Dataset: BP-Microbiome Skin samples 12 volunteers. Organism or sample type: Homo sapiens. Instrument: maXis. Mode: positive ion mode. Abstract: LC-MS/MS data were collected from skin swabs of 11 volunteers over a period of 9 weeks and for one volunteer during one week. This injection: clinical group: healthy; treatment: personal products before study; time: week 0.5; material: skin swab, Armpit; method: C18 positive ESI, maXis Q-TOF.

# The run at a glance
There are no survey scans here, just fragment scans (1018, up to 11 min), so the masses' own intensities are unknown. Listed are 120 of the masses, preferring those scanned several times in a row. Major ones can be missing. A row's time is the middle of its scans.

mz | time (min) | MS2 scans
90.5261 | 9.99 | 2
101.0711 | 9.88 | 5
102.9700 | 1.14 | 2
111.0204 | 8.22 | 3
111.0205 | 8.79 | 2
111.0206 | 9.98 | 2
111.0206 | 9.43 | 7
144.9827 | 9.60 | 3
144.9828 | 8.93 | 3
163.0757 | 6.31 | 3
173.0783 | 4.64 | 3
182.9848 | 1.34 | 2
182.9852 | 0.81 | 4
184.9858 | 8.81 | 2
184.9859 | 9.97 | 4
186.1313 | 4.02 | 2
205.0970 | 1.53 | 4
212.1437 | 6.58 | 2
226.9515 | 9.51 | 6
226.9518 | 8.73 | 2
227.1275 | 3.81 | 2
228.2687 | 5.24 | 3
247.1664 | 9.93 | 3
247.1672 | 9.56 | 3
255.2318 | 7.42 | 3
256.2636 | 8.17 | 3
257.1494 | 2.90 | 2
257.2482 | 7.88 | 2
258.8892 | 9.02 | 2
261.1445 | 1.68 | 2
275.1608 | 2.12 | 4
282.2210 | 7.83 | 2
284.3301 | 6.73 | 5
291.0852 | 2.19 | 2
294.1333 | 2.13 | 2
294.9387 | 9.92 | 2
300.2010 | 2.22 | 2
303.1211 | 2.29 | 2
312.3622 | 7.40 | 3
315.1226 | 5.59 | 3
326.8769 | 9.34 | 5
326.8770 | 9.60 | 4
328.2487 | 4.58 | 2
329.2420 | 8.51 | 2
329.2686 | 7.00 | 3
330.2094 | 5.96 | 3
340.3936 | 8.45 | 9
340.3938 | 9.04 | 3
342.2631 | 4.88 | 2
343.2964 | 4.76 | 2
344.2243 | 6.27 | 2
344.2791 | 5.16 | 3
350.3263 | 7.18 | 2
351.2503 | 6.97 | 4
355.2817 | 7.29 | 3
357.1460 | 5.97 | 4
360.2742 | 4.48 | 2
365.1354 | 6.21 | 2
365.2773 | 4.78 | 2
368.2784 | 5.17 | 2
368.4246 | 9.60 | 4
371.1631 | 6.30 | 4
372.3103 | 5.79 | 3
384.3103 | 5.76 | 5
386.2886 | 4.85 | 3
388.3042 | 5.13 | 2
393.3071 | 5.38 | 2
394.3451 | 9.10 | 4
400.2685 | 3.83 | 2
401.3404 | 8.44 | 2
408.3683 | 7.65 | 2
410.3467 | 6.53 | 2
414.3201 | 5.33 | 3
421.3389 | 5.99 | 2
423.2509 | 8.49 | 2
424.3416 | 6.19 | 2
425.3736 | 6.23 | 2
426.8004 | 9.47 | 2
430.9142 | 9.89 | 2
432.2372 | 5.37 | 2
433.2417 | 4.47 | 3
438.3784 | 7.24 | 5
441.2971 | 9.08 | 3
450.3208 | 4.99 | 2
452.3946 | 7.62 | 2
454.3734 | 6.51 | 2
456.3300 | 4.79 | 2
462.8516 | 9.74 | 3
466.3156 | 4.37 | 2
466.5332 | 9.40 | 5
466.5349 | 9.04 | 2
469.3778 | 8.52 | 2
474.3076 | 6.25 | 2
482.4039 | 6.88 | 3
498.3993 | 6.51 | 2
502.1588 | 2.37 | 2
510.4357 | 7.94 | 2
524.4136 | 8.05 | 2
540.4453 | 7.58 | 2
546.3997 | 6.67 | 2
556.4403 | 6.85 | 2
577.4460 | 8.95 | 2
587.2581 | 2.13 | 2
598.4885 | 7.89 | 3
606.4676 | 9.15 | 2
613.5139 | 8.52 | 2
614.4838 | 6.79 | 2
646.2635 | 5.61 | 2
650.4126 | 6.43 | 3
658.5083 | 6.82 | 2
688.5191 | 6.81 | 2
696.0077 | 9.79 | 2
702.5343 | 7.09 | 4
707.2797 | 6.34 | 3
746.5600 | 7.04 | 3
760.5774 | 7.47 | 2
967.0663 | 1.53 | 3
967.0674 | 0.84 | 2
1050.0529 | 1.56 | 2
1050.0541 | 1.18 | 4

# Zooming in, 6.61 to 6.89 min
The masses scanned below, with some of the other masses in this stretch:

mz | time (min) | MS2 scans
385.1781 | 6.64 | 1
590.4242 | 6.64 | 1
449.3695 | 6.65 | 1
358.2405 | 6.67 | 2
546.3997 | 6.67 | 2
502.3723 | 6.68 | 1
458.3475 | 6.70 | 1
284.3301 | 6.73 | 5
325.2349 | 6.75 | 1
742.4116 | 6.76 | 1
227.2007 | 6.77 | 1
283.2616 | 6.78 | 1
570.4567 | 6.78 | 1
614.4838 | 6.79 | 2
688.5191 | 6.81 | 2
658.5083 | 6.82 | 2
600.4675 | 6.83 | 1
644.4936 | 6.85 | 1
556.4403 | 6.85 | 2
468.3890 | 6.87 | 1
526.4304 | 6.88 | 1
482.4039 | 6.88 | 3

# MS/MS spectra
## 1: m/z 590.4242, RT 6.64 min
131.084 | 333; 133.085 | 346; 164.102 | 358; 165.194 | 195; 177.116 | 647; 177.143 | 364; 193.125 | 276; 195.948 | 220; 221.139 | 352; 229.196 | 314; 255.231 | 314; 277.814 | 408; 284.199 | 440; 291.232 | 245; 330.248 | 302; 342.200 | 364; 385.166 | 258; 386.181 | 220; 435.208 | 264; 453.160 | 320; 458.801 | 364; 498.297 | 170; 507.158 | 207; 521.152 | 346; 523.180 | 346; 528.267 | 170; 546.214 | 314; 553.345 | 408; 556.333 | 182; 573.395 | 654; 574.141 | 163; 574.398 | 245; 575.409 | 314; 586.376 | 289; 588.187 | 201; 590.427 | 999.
Tentative composition C31H60NO9+. A better scan would help confirm this.

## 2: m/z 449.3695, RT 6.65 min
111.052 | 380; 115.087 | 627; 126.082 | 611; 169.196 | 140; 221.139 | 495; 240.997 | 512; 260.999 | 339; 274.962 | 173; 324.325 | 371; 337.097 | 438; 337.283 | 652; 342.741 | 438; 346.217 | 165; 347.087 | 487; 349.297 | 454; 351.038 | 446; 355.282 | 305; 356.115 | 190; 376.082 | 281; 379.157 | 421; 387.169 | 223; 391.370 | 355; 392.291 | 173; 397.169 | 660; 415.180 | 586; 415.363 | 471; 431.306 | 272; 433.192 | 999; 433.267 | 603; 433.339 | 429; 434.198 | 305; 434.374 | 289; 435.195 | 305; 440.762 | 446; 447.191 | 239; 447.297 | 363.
Tentative composition C25H50N2NaO3+. A better scan would help confirm this. Much of the strong signal is not assigned to this ion.

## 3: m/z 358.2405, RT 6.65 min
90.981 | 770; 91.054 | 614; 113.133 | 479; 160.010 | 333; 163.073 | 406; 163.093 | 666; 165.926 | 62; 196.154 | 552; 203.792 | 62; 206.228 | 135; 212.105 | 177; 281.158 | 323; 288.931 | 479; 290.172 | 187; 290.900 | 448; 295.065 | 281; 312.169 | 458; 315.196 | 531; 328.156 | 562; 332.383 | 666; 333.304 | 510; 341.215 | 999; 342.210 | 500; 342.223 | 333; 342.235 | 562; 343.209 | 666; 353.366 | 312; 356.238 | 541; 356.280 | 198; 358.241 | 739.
Precursor loses NH3 to 341.215. Small ions: 113.133 C8H17+, 91.054 C7H7+. Often a marker: 91.054 (benzyl or tropylium); isomers are possible. Formula: undetermined. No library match.

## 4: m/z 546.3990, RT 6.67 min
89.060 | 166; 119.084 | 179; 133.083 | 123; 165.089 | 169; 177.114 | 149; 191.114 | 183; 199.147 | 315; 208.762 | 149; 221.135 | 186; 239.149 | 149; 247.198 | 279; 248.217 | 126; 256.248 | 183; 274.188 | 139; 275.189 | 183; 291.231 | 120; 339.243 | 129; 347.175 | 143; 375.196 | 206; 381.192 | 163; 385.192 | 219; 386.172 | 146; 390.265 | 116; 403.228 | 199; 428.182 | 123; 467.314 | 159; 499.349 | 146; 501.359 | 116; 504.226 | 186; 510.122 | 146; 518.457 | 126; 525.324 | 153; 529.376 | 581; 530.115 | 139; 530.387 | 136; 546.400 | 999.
Tentative composition C29H56NO8+. A better scan would help confirm this. Much of the strong signal is not assigned to this ion.

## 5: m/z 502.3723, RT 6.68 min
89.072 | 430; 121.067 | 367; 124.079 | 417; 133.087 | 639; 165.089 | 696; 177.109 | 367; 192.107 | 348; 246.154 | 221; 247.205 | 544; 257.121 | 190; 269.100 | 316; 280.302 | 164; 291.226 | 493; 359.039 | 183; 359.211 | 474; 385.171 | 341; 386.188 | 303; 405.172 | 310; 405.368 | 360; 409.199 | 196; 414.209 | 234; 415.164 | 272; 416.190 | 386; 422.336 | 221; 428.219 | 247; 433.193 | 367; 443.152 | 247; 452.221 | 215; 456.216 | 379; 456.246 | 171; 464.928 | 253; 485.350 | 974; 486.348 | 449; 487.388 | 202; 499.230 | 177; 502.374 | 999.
Tentative composition C27H52NO7+. Much of the strong signal is not assigned to this ion.

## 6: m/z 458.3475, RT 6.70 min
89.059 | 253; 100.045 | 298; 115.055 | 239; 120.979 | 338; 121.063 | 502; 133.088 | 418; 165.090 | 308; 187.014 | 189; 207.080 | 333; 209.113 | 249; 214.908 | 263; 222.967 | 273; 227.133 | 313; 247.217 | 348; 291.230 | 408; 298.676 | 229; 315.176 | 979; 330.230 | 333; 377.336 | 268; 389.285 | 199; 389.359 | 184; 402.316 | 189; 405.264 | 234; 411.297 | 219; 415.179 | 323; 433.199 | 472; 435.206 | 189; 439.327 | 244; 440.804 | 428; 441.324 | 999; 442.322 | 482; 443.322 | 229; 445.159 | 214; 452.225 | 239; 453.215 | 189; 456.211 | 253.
Tentative composition C25H48NO6+. A better scan would help confirm this. Much of the strong signal is not assigned to this ion.

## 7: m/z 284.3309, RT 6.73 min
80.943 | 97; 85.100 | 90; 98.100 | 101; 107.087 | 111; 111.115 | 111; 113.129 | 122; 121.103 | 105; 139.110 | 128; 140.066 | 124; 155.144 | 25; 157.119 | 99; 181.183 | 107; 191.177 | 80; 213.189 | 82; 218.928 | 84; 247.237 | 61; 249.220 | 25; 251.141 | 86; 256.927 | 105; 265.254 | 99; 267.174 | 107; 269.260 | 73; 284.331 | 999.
Small ions: 85.100 C6H13+. Formula: undetermined. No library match.

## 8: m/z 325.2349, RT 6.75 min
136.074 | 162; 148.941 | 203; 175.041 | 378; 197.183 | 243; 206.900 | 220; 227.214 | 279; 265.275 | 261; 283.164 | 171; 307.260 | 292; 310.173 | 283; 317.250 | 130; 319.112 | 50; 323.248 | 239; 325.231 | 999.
The ion is C17H34NaO4+. This ion alone may not settle the call. Much of the strong signal is not assigned to this ion.

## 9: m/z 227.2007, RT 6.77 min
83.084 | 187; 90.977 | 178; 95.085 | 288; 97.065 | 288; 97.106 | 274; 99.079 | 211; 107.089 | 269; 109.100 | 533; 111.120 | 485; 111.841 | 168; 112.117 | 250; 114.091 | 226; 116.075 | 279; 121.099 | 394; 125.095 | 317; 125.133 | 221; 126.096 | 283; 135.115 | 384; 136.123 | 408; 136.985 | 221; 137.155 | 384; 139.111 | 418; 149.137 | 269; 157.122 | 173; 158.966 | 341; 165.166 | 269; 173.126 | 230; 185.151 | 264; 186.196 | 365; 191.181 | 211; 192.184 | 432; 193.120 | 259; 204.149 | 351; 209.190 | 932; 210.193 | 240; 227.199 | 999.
The ion is C14H27O2+. Much of the strong signal is not assigned to this ion.

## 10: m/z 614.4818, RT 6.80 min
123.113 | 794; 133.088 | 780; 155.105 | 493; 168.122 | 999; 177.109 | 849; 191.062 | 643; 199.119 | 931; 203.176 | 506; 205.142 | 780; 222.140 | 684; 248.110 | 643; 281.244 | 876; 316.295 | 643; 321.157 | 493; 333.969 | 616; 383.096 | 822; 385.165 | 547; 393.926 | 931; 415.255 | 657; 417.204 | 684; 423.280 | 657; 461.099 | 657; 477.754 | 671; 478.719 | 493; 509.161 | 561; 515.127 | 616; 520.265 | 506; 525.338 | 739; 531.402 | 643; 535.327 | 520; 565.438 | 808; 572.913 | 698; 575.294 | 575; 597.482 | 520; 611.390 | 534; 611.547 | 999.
The ion is C31H68NO10+. A better scan would help confirm this. Much of the strong signal is not assigned to this ion.

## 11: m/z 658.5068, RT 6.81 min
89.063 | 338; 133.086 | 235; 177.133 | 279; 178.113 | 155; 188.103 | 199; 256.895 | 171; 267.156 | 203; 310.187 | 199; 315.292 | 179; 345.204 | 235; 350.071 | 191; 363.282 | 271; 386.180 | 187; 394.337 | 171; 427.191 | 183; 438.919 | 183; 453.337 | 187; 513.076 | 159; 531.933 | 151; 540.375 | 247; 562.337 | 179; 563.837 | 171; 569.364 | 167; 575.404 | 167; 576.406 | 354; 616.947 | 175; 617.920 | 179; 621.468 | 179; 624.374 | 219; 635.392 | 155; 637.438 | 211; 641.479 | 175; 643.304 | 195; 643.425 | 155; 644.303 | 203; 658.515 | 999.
Tentative composition C33H72NO11+. A better scan would help confirm this. Much of the strong signal is not assigned to this ion.

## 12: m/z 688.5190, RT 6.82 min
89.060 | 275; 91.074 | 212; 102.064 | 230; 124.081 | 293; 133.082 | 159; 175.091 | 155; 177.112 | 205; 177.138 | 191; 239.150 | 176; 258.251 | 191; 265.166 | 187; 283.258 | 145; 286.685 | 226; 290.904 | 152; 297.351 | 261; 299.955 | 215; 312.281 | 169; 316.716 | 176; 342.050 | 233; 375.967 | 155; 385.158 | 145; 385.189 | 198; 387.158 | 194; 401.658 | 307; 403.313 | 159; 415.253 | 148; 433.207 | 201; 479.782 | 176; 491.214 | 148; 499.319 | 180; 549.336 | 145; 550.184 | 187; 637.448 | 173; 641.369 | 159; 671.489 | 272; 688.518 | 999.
Tentative composition C34H74NO12+. A better scan would help confirm this. Much of the strong signal is not assigned to this ion.

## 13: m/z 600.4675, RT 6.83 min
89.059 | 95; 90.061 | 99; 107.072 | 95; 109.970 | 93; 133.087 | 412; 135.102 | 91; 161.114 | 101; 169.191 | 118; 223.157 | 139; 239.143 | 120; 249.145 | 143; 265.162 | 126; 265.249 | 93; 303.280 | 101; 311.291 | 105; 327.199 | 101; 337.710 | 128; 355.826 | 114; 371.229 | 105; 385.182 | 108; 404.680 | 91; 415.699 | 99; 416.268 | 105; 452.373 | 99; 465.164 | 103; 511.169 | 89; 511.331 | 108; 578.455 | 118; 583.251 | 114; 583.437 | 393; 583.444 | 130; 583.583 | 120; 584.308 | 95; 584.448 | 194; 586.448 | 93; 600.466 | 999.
Tentative composition C30H66NO10+.

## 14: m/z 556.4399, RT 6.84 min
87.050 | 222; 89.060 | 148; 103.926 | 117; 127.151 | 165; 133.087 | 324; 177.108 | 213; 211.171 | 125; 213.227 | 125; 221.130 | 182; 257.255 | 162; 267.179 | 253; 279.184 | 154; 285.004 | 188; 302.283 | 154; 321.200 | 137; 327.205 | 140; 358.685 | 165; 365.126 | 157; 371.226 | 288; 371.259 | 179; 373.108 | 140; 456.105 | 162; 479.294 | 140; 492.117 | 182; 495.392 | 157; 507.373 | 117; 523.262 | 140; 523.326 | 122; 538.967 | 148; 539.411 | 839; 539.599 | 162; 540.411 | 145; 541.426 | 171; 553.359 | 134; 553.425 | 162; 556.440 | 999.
Ion C28H62NO9+, likely [M+NH4]+ of C28H58O9; structure open.

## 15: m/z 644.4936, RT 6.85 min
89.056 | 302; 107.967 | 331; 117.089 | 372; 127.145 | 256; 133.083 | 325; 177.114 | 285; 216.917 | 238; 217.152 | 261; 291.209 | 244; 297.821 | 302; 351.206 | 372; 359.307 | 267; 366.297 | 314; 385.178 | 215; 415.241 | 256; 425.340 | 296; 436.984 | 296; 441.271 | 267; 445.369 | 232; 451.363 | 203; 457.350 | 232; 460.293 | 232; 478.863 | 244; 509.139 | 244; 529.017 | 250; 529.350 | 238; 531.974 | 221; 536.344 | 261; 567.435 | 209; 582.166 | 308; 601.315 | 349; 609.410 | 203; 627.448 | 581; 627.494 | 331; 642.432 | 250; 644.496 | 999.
Tentative composition C32H70NO11+. A better scan would help confirm this. Much of the strong signal is not assigned to this ion.

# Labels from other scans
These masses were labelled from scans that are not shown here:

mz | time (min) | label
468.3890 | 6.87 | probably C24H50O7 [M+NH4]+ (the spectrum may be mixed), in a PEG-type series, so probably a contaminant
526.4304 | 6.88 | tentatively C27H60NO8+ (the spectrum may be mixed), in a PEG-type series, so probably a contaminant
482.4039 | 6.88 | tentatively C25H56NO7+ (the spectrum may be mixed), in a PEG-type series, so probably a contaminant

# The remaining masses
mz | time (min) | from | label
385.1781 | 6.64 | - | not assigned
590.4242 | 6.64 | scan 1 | tentatively C31H60NO9+
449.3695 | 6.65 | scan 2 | tentatively C25H50N2NaO3+ (the spectrum may be mixed)
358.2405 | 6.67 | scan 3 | not assigned
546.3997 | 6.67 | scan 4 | tentatively C29H56NO8+ (the spectrum may be mixed)
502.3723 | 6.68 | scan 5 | tentatively C27H52NO7+ (the spectrum may be mixed)
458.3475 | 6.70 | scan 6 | tentatively C25H48NO6+ (the spectrum may be mixed)
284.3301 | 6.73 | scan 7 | not assigned
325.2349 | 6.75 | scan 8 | probably C17H34NaO4+ (the spectrum may be mixed)
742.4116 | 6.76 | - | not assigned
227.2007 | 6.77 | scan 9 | probably C14H27O2+ (the spectrum may be mixed)
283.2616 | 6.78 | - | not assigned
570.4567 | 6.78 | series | probably an ethoxylated polymer, in a series 44.026 Da apart in neutral mass
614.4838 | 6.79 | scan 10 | probably C31H68NO10+ (the spectrum may be mixed), in a PEG-type series, so probably a contaminant
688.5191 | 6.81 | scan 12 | tentatively C34H74NO12+ (the spectrum may be mixed), in a PEG-type series, so probably a contaminant
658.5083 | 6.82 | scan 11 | tentatively C33H72NO11+ (the spectrum may be mixed), in a PEG-type series, so probably a contaminant
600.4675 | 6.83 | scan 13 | tentatively C30H66NO10+, in a PEG-type series, so probably a contaminant
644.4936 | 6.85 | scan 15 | tentatively C32H70NO11+ (the spectrum may be mixed), in a PEG-type series, so probably a contaminant
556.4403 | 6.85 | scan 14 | probably C28H58O9 [M+NH4]+, in a PEG-type series, so probably a contaminant